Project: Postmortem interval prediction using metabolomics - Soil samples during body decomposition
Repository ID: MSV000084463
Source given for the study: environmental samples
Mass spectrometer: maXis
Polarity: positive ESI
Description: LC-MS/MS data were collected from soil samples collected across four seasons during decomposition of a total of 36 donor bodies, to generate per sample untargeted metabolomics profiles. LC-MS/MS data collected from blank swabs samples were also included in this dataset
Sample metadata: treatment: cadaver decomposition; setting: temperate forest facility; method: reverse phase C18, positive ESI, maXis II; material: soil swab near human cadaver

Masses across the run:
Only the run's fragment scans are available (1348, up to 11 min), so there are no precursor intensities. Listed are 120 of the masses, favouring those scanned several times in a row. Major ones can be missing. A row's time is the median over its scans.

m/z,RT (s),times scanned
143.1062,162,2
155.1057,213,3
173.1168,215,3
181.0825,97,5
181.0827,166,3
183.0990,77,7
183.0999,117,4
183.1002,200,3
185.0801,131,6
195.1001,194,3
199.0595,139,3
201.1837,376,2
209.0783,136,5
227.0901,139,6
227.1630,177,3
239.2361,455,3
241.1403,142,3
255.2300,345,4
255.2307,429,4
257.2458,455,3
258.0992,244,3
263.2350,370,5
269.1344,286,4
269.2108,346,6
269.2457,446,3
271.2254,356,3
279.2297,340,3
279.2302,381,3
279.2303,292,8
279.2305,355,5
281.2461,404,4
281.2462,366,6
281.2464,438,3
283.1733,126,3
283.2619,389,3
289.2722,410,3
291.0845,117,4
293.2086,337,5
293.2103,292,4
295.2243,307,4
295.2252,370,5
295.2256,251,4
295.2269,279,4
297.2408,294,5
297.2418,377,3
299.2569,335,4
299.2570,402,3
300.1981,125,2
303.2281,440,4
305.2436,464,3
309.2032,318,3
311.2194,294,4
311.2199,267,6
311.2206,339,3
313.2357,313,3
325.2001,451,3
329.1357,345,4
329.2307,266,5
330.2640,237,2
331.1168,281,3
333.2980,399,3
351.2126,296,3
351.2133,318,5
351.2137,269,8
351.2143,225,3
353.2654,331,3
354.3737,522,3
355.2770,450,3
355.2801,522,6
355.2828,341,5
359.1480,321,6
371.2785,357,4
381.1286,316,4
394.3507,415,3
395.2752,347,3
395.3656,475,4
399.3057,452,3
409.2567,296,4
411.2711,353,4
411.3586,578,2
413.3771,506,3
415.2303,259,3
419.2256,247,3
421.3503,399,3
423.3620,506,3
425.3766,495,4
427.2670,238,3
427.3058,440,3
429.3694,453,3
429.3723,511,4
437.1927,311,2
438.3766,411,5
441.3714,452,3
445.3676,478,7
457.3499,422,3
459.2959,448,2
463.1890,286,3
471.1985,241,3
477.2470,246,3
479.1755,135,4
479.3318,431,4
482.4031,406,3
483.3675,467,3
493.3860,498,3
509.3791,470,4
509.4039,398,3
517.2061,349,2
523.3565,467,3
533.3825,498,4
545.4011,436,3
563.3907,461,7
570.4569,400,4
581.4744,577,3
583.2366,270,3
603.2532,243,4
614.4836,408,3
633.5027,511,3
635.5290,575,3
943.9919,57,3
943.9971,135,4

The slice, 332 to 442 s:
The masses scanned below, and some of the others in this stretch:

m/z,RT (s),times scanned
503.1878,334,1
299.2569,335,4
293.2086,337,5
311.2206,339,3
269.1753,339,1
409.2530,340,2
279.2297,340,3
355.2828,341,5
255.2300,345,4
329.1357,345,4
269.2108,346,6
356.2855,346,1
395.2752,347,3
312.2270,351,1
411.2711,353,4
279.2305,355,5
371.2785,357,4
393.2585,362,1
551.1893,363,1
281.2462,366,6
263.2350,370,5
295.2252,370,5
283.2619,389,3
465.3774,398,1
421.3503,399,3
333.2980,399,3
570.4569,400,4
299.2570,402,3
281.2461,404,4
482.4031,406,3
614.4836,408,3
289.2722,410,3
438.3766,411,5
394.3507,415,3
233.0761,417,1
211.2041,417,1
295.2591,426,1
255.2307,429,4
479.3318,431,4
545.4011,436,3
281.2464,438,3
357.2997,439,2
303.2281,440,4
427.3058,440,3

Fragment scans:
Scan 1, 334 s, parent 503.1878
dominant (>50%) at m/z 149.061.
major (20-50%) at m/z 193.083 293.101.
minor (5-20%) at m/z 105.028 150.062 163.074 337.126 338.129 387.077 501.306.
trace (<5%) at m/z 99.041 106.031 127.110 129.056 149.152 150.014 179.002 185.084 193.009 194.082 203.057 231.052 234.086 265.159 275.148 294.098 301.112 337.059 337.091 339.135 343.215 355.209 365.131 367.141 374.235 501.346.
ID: Ion C26H31O10+, likely [M+H]+ of C26H30O10; structure open.
Assigned peaks: 337.059: C15H13O9+ | 293.101: C15H17O6+ | 265.159: C19H21O+ | 163.074: C10H11O2+ | 149.061: C9H9O2+
Ranked candidates for C26H30O10 [M+H]+: O=C(CCC(=O)OCCOCCOC(=O)c1ccccc1)OCCOCCOC(=O)c1ccccc1 (in silico): 22% | something else: 78%

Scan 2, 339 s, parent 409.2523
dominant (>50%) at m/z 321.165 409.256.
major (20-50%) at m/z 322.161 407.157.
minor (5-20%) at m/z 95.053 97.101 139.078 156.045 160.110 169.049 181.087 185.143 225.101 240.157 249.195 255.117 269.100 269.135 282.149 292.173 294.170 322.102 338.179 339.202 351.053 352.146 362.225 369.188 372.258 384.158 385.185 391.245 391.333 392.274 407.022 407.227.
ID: Losses from the precursor: H2O to 391.245. Fragments with one fitting formula: 97.101 C7H13+. No formula scored well. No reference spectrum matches.

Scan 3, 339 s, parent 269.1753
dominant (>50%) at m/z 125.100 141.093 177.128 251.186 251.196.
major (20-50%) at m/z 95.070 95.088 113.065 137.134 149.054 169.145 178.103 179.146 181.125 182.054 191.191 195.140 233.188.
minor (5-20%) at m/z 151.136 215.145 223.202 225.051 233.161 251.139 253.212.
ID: Losses from the precursor: 3 H2O to 215.145, C5H8O4 to 137.134. Fragments with one fitting formula: 137.134 C10H17+. No formula scored well. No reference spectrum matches.

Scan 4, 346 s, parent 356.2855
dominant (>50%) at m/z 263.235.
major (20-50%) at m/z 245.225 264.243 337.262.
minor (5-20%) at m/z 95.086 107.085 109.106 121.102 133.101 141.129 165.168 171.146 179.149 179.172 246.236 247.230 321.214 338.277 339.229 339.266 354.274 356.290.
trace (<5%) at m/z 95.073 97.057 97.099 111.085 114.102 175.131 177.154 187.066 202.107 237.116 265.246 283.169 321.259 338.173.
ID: Fragments with one fitting formula: 121.102 C9H13+, 95.086 C7H11+. Ranked ion formulas (unconfirmed): C19H38N3O3+ 0.48. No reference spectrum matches.

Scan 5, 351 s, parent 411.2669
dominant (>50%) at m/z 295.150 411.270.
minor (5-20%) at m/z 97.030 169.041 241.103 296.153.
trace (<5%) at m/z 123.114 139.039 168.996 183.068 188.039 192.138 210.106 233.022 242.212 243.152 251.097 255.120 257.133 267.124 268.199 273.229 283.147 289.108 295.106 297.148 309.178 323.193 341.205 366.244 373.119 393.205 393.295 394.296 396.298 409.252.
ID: Fragments with one fitting formula: 97.030 C5H5O2+. Ranked ion formulas (unconfirmed): C22H39N2O3S+ 0.10. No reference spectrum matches.

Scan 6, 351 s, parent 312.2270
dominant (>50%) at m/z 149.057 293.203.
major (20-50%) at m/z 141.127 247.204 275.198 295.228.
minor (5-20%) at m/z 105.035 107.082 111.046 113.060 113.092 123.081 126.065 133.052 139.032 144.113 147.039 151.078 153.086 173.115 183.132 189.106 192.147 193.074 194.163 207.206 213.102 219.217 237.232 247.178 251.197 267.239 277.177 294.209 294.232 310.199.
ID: Ion formula probably C14H35NO4P+. The call may need more than this one scan. Much of the strong signal is not assigned to this ion.

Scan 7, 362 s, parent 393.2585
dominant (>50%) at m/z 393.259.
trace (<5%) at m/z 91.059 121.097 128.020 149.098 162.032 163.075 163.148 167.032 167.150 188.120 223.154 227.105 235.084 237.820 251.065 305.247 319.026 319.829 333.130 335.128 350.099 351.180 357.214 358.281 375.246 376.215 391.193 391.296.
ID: Composition C21H38NaO5+; not identified further. Another ion of the same compound would help confirm this.

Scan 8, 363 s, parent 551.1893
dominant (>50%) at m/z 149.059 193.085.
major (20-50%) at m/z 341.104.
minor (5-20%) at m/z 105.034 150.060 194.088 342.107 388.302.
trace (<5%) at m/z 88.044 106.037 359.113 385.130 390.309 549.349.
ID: Ion C30H31O10+, likely [M+H]+ of C30H30O10; structure open.
Assigned peaks: 341.104: C19H17O6+ | 193.085: C11H13O3+ | 149.059: C9H9O2+ | 105.034: C7H5O+
Ranked candidates for C30H30O10 [M+H]+: O=C(OCCOCCOC(=O)c1ccccc1C(=O)OCCOCCOC(=O)c1ccccc1)c1ccccc1 (in silico): 22% | something else: 78%

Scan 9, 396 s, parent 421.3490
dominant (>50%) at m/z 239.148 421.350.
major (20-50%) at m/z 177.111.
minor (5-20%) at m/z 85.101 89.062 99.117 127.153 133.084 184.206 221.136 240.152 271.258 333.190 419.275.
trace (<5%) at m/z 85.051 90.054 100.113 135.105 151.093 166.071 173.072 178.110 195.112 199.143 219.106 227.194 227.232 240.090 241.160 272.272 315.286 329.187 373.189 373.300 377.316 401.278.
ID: Composition C23H49O6+; not identified further. Likely class: Organooxygen compounds. May be an in-source fragment.
Assigned peaks: 421.350: precursor | 315.286: C19H39O3+ | 239.148: C10H23O6+ | 99.117: C7H15+ | 85.101: C6H13+

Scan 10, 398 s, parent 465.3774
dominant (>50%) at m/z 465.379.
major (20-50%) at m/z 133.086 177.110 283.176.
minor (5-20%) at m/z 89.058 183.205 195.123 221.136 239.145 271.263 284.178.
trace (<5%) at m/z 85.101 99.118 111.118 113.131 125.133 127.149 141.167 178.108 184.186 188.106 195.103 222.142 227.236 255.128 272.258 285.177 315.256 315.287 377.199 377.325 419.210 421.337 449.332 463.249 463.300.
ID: Ion C25H53O7+, likely [M+H]+ of C25H52O7; structure open.
Assigned peaks: 465.379: precursor | 377.325: C21H45O5+ (loss of C4H8O2) | 315.287: C19H39O3+ | 283.176: C12H27O7+ | 271.263: C17H35O2+ | 227.236: C15H31O+ | 195.123: C8H19O5+ | 127.149: C9H19+ | 125.133: C9H17+ | 113.131: C8H17+ | 99.118: C7H15+ | 85.101: C6H13+
Ranked candidates for C25H52O7 [M+H]+: CCCCCCCCCCCCCOCCOCCOCCOCCOCCOCCO: 34% | CC(C)CCCCCCCCCCOCCOCCOCCOCCOCCOCCO: 13% | something else: 53%

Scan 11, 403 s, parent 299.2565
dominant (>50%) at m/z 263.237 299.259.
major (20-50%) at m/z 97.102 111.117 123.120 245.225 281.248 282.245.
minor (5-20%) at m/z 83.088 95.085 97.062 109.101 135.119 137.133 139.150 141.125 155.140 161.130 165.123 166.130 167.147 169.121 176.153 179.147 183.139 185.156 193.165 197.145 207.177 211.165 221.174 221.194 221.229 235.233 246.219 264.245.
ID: Composition C18H35O3+; not identified further.
Assigned peaks: 299.259: precursor | 281.248: C18H33O2+ (loss of H2O) | 263.237: C18H31O+ (loss of 2 H2O) | 245.225: C18H29+ (loss of 3 H2O) | 183.139: C11H19O2+ | 169.121: C10H17O2+ | 137.133: C10H17+ | 111.117: C8H15+ | 109.101: C8H13+ | 97.102: C7H13+ | 95.085: C7H11+

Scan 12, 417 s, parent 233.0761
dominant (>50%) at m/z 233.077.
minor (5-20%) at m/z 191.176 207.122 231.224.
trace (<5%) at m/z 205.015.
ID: Ion formula probably C11H14NaO4+. Another ion of the same compound would help confirm this.

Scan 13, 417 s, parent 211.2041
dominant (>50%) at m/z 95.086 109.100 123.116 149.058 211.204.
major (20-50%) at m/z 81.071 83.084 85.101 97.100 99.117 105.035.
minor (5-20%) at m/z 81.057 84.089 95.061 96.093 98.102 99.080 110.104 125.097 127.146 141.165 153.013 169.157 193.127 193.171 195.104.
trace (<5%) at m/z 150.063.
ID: Composition C14H27O+; not identified further.
Assigned peaks: 211.204: precursor | 169.157: C11H21O+ (loss of C3H6) | 141.165: C10H21+ (loss of C4H6O) | 125.097: C8H13O+ (loss of C6H14) | 123.116: C9H15+ (loss of C5H12O) | 109.100: C8H13+ | 99.117: C7H15+ | 99.080: C6H11O+ | 97.100: C7H13+ | 95.086: C7H11+ | 85.101: C6H13+ | 83.084: C6H11+ | 81.071: C6H9+

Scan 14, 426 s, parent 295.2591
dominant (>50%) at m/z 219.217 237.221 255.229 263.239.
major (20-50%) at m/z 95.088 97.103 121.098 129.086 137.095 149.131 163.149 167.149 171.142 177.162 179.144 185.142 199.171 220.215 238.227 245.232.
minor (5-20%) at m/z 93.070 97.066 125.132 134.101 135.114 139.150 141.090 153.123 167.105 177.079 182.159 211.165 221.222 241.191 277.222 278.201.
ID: Ion formula probably C19H35O2+. This scan alone may not settle the call.
Assigned peaks: 263.239: C18H31O+ (loss of CH4O) | 255.229: C16H31O2+ (loss of C3H4) | 237.221: C16H29O+ (loss of C3H6O) | 199.171: C12H23O2+ (loss of C7H12) | 179.144: C12H19O+ | 177.162: C13H21+ | 167.105: C10H15O2+ | 163.149: C12H19+ | 149.131: C11H17+ | 141.090: C8H13O2+ | 137.095: C9H13O+ | 125.132: C9H17+ | 97.103: C7H13+ | 97.066: C6H9O+ | 93.070: C7H9+

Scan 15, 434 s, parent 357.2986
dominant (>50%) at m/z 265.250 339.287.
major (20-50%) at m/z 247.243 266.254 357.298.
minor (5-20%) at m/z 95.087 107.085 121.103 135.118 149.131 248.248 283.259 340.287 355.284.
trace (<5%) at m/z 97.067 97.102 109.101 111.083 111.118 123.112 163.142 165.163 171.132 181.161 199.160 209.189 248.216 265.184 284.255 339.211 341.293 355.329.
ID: C21H40O4, [M+H]+: MG 18:1 or an isomer (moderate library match). Double-bond position and branching are not determined.
Assigned peaks: 357.298: precursor | 339.287: C21H39O3+ (loss of H2O) | 265.250: C18H33O+ (loss of C3H8O3) | 247.243: C18H31+ | 165.163: C12H21+ | 149.131: C11H17+ | 135.118: C10H15+ | 121.103: C9H13+ | 111.118: C8H15+ | 109.101: C8H13+ | 107.085: C8H11+ | 97.102: C7H13+ | 95.087: C7H11+

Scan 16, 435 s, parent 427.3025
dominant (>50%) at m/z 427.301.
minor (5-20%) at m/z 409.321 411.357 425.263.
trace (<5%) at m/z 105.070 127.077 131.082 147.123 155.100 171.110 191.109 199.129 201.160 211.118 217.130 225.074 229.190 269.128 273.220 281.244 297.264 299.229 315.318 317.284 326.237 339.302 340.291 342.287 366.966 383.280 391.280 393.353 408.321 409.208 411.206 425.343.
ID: Losses from the precursor: 2 H2O to 391.280, C6H10O4 to 281.244. Fragments with one fitting formula: 147.123 C5H15N4O+. No formula scored well. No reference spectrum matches.

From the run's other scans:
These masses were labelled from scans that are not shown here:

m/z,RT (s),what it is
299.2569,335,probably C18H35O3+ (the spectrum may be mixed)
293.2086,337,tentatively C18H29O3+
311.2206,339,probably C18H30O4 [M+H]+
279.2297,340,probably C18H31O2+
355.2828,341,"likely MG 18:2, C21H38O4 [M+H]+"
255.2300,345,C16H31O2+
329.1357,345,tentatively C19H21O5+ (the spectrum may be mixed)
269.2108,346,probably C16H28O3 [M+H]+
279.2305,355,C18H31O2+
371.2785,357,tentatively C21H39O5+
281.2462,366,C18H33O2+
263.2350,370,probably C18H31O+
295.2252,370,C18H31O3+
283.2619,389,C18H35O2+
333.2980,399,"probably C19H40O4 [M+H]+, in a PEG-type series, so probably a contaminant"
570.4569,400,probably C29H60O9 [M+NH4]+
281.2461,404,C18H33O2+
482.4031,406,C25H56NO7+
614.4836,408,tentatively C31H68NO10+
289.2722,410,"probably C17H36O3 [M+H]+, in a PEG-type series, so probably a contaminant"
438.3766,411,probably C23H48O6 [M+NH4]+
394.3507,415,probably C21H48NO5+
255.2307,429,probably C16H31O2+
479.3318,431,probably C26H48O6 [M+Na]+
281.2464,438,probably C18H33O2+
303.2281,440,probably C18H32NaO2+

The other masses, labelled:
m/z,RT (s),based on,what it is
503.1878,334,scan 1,probably C26H30O10 [M+H]+
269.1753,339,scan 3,no label
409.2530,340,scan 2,no label
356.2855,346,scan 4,no label
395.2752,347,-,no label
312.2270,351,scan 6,tentatively C14H35NO4P+ (the spectrum may be mixed)
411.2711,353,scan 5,no label
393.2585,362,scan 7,probably C21H38NaO5+
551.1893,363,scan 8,probably C30H30O10 [M+H]+
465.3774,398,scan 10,"probably C25H52O7 [M+H]+, in a PEG-type series, so probably a contaminant"
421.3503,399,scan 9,"C23H49O6+, in a PEG-type series, so probably a contaminant"
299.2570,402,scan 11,C18H35O3+
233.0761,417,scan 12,tentatively C11H14NaO4+
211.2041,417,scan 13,C14H27O+
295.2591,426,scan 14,tentatively C19H35O2+
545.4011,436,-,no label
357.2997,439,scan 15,"tentatively MG 18:1 or an isomer, C21H40O4 [M+H]+"
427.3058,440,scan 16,no label